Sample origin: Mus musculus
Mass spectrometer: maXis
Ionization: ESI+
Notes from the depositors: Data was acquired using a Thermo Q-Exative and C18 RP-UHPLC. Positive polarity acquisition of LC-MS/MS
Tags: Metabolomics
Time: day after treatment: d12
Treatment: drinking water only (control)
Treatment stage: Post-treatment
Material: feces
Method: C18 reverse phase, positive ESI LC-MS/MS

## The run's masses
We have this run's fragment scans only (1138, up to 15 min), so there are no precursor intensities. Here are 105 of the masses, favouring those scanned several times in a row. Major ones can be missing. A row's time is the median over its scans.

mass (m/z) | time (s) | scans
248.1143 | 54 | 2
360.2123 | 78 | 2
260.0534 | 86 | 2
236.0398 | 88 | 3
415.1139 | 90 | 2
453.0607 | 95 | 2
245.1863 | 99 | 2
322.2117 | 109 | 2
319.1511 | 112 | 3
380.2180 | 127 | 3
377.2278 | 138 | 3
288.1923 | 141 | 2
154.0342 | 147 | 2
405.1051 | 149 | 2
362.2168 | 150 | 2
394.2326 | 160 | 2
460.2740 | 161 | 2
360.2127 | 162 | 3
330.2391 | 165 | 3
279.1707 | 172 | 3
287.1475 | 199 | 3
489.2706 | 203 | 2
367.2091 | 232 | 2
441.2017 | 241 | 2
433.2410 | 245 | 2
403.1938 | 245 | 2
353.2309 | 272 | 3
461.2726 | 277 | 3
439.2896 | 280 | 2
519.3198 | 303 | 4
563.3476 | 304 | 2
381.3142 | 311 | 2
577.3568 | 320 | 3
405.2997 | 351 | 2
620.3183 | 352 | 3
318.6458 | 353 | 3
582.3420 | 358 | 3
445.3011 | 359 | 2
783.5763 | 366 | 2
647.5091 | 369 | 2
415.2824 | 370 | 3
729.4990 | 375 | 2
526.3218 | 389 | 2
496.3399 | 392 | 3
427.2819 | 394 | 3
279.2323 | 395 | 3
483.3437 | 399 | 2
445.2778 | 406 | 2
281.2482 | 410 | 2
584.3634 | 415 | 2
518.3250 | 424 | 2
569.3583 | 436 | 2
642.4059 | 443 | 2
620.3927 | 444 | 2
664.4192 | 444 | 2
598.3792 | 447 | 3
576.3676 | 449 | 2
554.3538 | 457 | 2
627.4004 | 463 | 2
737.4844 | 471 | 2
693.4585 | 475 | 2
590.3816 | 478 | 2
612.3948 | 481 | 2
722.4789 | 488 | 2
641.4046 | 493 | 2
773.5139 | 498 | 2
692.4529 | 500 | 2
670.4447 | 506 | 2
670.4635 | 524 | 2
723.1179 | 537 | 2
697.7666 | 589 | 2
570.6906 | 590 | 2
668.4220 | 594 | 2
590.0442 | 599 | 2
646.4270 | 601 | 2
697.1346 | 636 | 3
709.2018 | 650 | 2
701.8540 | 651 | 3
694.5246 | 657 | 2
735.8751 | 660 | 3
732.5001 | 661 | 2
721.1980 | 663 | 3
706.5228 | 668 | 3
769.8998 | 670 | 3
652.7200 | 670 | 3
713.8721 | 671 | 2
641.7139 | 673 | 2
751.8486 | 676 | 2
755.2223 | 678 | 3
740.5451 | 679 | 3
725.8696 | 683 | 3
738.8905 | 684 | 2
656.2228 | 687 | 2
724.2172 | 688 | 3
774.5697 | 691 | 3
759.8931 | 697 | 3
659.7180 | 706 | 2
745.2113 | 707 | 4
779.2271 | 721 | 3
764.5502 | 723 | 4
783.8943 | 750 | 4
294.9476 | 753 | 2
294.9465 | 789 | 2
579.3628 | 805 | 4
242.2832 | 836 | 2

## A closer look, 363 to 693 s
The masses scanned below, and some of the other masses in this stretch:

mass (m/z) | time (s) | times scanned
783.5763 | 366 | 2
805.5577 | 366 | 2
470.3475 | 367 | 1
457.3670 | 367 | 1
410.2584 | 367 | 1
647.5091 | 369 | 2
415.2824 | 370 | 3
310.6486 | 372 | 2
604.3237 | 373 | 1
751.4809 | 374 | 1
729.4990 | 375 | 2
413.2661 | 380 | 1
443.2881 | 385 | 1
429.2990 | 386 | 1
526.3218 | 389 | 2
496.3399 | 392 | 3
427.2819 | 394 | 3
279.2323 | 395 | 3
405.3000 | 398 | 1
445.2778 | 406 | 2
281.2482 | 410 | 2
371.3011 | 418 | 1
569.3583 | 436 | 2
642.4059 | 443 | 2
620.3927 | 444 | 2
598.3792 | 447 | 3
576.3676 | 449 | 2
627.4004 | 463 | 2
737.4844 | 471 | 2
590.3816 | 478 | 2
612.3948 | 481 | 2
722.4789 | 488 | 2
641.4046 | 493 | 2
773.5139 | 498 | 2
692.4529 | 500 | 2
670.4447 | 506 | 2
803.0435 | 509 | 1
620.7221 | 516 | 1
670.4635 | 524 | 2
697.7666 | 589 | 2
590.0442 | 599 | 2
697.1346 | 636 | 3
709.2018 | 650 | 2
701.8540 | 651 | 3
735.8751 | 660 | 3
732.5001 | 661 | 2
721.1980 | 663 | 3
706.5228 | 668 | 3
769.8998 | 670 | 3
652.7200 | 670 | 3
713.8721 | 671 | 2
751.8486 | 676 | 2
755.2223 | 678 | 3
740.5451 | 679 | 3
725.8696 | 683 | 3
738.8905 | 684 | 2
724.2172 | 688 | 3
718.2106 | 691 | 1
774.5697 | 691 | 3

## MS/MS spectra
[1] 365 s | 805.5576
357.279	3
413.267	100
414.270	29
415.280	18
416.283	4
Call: Tentatively CC(CCC(=O)O)C1CCC2C3C(O)CC4CC(OC(=O)CCC(C)C5CCC6C7C(O)CC8CC(O)CCC8(C)C7CC(O)C56C)CCC4(C)C3CCC12C or a related isomer (C48H78O8, [M+Na]+). This ion alone may not settle the call.
Assigned peaks:
  415.280: C24H40NaO4+

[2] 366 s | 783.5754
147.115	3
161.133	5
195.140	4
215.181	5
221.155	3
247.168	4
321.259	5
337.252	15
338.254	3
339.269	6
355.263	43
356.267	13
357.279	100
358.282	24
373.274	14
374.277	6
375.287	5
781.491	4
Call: Appears at about the same time as scan 1, and together they fit one molecule, C48H78O8, as [M+Na]+ there and [M+H]+ here. Tentatively CC(CCC(=O)O)C1CCC2C3C(O)CC4CC(OC(=O)CCC(C)C5CCC6C7C(O)CC8CC(O)CCC8(C)C7CC(O)C56C)CCC4(C)C3CCC12C or a related isomer (C48H78O8, [M+H]+).
Possible structures for C48H78O8 [M+H]+ (probability):
  0.38 CC(CCC(=O)O)C1CCC2C3C(O)CC4CC(OC(=O)CCC(C)C5CCC6C7C(O)CC8CC(O)CCC8(C)C7CC(O)C56C)CCC4(C)C3CCC12C
  0.10 CC(CCC(=O)OC1CCC2(C)C(C1)CC(O)C1C2CC(O)C2(C)C(C(C)CCC(=O)O)CCC12)C1CCC2C3CCC4CC(O)CCC4(C)C3CC(O)C12C
  0.07 CC(CCC(=O)OC1CCC2(C)C(C1)CC(O)C1C2CC(O)C2(C)C(C(C)CCC(=O)O)CCC12)C1CCC2C3C(O)CC4CC(O)CCC4(C)C3CCC12C
  0.45 something else
Assigned peaks:
  161.133: C12H17+
  215.181: C16H23+
  247.168: C16H23O2+
  321.259: C24H33+
  337.252: C24H33O+
  339.269: C24H35O+
  355.263: C24H35O2+
  357.279: C24H37O2+
  373.274: C24H37O3+
  375.287: C24H39O3+

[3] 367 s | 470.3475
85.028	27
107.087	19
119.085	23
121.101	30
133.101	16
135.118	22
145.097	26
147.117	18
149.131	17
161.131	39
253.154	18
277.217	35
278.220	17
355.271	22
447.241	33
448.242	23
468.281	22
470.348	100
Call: Tentative composition C26H48NO6+.
Assigned peaks:
  85.028: C4H5O2+
  107.087: C8H11+
  119.085: C9H11+
  121.101: C9H13+
  133.101: C10H13+
  135.118: C10H15+
  147.117: C11H15+
  161.131: C12H17+
  277.217: C18H29O2+
  470.348: C26H48NO6+ precursor

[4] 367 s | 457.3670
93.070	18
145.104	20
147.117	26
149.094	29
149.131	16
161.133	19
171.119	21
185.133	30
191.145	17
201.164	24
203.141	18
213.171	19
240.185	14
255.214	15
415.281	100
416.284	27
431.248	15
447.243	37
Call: Ion formula C30H49O3+; adduct and structure open. Some main peaks are unassigned, so the spectrum may be mixed.

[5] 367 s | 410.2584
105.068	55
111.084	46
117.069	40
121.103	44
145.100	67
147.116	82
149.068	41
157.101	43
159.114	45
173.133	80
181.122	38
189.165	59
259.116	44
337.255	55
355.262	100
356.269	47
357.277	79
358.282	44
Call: Fragments with one fitting formula: 173.133 C13H17+, 157.101 C12H13+.

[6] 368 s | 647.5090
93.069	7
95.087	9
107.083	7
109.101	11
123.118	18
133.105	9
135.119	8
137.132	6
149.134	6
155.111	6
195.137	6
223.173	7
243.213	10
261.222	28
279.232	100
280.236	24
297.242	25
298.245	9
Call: Tentative composition C36H71O9+.
Assigned peaks:
  93.069: C7H9+
  95.087: C7H11+
  109.101: C8H13+
  123.118: C9H15+
  137.132: C10H17+
  195.137: C12H19O2+
  243.213: C18H27+
  261.222: C18H29O+
  279.232: C18H31O2+
  297.242: C18H33O3+

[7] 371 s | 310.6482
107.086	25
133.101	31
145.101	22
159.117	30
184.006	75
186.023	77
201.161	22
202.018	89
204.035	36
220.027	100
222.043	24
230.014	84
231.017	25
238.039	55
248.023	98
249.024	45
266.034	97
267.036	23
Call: Fragments with one fitting formula: 107.086 C8H11+.

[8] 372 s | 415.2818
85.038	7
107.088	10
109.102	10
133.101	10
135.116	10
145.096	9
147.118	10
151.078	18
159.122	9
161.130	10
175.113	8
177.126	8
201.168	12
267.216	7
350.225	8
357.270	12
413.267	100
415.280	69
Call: Tentative composition C24H40NaO4+.

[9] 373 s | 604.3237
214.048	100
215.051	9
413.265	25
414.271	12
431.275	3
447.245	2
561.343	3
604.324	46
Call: Tentative composition C34H47NNaO7+.
Possible structures for C34H47NO7 [M+Na]+ (probability):
  0.23 CC(CCC(=O)O)C1CCC2C3C(O)CC4CC(OC(=O)CC5C(=O)Nc6ccccc65)CCC4(C)C3CC(O)C12C (in silico)
  0.77 something else
Assigned peaks:
  413.265: C24H38NaO4+
  604.324: C34H47NNaO7+ precursor

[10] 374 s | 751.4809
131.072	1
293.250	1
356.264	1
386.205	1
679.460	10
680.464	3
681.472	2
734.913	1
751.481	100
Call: Tentative composition C36H72NaO14+. This ion alone may not settle the call.
Assigned peaks:
  131.072: C6H11O3+
  293.250: C19H33O2+
  751.481: C36H72NaO14+ precursor

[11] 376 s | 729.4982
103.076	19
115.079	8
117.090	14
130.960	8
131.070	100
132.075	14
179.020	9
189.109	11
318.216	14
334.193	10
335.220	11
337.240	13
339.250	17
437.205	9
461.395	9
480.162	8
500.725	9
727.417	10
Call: Tentative composition C36H73O14+.
Assigned peaks:
  103.076: C5H11O2+
  131.070: C6H11O3+
  335.220: C20H31O4+
  337.240: C20H33O4+

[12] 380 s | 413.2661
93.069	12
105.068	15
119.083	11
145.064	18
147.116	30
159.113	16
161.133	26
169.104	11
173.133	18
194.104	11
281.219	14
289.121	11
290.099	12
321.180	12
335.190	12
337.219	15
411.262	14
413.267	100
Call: Tentative composition C24H38NaO4+.

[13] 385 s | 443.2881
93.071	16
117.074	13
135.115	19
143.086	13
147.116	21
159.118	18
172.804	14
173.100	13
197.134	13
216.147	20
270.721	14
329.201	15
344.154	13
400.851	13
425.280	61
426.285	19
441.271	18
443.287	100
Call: Candidate ion formulas, none certain: C19H44N2O7P+ 0.26. Mass differences fit H2O to 425.280. Fragments with one fitting formula: 159.118 C12H15+, 143.086 C11H11+.

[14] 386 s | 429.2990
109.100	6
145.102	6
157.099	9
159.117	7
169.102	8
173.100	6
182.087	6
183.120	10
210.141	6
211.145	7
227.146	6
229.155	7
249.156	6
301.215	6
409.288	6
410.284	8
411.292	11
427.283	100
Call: Tentative composition C27H41O4+.

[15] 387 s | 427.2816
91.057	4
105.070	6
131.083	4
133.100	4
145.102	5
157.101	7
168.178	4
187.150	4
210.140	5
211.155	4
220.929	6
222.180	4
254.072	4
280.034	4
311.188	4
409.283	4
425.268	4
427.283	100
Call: Ion formula C25H40NaO4+; adduct and structure open. This ion alone may not settle the call.

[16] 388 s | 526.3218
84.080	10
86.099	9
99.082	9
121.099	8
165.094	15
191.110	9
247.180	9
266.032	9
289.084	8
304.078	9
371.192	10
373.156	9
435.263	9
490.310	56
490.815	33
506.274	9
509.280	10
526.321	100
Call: Tentative composition C28H48NO6S+. This spectrum alone may not be enough to confirm it.

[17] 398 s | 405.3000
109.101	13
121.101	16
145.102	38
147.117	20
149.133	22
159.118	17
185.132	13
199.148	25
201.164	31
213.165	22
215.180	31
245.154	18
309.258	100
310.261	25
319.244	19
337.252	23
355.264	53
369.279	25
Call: [M+H]+, C25H40O4, COC(=O)CCC(C)C1CCC2C3CCC4CC(O)CCC4(C)C3CC(=O)C12C, methyl (3alpha)-3-hydroxy-12-oxocholan-24-oate [level 2].
Assigned peaks:
  109.101: C8H13+
  121.101: C9H13+
  145.102: C11H13+
  147.117: C11H15+
  149.133: C11H17+
  159.118: C12H15+
  185.132: C14H17+
  199.148: C15H19+
  201.164: C15H21+
  213.165: C16H21+
  215.180: C16H23+
  245.154: C16H21O2+
  309.258: C23H33+
  319.244: C24H31+
  337.252: C24H33O+
  355.264: C24H35O2+
  369.279: C25H37O2+ (2 H2O lost)

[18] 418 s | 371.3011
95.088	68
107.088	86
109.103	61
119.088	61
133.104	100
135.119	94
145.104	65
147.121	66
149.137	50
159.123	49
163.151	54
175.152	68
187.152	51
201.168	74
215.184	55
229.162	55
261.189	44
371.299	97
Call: Fragments with one fitting formula: 159.123 C6H15N4O+.

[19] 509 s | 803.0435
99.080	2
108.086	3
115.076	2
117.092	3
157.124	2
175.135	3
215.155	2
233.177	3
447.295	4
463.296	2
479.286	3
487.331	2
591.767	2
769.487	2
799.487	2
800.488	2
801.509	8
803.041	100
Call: Fragments with one fitting formula: 157.124 C9H17O2+, 117.092 C6H13O2+, 115.076 C6H11O2+.

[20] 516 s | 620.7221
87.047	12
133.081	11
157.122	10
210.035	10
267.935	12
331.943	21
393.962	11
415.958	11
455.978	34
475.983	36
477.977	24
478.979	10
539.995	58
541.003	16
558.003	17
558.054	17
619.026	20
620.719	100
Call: Likely inorganic or metal-containing ion. A better scan would help confirm this.

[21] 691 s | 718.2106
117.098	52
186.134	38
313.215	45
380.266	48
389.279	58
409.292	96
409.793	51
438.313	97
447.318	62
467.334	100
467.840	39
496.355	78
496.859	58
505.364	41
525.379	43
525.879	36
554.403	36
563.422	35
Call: Not annotated.

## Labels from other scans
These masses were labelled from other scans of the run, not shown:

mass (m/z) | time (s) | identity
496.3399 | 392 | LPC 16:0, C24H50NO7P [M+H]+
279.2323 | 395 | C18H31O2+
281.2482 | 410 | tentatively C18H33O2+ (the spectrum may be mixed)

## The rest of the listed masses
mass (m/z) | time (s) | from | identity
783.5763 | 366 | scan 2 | tentatively CC(CCC(=O)O)C1CCC2C3C(O)CC4CC(OC(=O)CCC(C)C5CCC6C7C(O)CC8CC(O)CCC8(C)C7CC(O)C56C)CCC4(C)C3CCC12C or an isomer, C48H78O8 [M+H]+
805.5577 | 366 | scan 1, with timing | probably [M+Na]+ of the molecule that gives 783.5763 (C48H78O8)
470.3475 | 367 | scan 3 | tentatively C26H48NO6+
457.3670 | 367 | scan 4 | probably C30H49O3+ (the spectrum may be mixed)
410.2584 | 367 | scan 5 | not assigned
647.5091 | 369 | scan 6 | tentatively C36H71O9+
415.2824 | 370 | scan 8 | tentatively C24H40NaO4+
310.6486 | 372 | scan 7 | not assigned
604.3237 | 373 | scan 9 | tentatively C34H47NNaO7+
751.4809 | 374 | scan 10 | tentatively C36H72NaO14+
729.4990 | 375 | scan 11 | tentatively C36H73O14+
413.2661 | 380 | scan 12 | tentatively C24H38NaO4+
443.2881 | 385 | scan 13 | not assigned
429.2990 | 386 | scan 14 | tentatively C27H41O4+
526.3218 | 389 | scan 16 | tentatively C28H48NO6S+
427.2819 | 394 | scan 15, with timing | probably [M+Na]+ of the molecule that gives 405.3000 (C25H40O4)
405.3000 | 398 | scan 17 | putatively methyl (3alpha)-3-hydroxy-12-oxocholan-24-oate, C25H40O4 [M+H]+
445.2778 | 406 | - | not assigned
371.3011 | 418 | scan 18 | not assigned
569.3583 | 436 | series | likely an ethoxylated polymer, one of a series 44.026 Da apart in neutral mass
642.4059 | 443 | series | likely an ethoxylated polymer, one of a series 44.026 Da apart in neutral mass
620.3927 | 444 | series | likely an ethoxylated polymer, one of a series 44.026 Da apart in neutral mass
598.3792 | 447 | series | likely an ethoxylated polymer, one of a series 44.026 Da apart in neutral mass
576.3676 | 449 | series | likely an ethoxylated polymer, one of a series 44.026 Da apart in neutral mass
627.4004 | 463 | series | likely an ethoxylated polymer, one of a series 44.026 Da apart in neutral mass
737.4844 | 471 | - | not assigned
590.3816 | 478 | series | likely an ethoxylated polymer, one of a series 44.026 Da apart in neutral mass
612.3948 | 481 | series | likely an ethoxylated polymer, one of a series 44.026 Da apart in neutral mass
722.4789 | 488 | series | likely an ethoxylated polymer, one of a series 44.026 Da apart in neutral mass
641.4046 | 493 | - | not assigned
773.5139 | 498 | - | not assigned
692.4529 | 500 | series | likely an ethoxylated polymer, one of a series 44.026 Da apart in neutral mass
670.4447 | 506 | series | likely an ethoxylated polymer, one of a series 44.026 Da apart in neutral mass
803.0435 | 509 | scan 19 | not assigned
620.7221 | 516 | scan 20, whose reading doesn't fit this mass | not assigned
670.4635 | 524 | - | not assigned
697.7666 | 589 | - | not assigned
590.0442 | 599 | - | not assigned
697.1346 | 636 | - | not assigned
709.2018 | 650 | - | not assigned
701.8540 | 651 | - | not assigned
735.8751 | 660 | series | likely an ethoxylated polymer, one of a series 44.026 Da apart in neutral mass
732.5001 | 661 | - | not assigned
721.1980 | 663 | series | likely an ethoxylated polymer, one of a series 44.026 Da apart in neutral mass
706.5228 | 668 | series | likely an ethoxylated polymer, one of a series 44.026 Da apart in neutral mass
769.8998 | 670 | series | likely an ethoxylated polymer, one of a series 44.026 Da apart in neutral mass
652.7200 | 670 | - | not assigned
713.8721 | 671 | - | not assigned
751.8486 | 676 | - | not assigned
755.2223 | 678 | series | likely an ethoxylated polymer, one of a series 44.026 Da apart in neutral mass
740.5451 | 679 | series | likely an ethoxylated polymer, one of a series 44.026 Da apart in neutral mass
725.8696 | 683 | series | likely an ethoxylated polymer, one of a series 44.026 Da apart in neutral mass
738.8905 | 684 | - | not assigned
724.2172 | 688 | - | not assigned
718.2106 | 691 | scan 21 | not assigned
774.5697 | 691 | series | likely an ethoxylated polymer, one of a series 44.026 Da apart in neutral mass

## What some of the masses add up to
- At 366 s, 2 masses probably come from one molecule, tentatively CC(CCC(=O)O)C1CCC2C3C(O)CC4CC(OC(=O)CCC(C)C5CCC6C7C(O)CC8CC(O)CCC8(C)C7CC(O)C56C)CCC4(C)C3CCC12C or an isomer (C48H78O8): 783.5763 [M+H]+ and 805.5577 [M+Na]+.
- At 398 s, 2 masses probably come from one molecule, putatively methyl (3alpha)-3-hydroxy-12-oxocholan-24-oate (C25H40O4): 405.3000 [M+H]+ and 427.2819 [M+Na]+.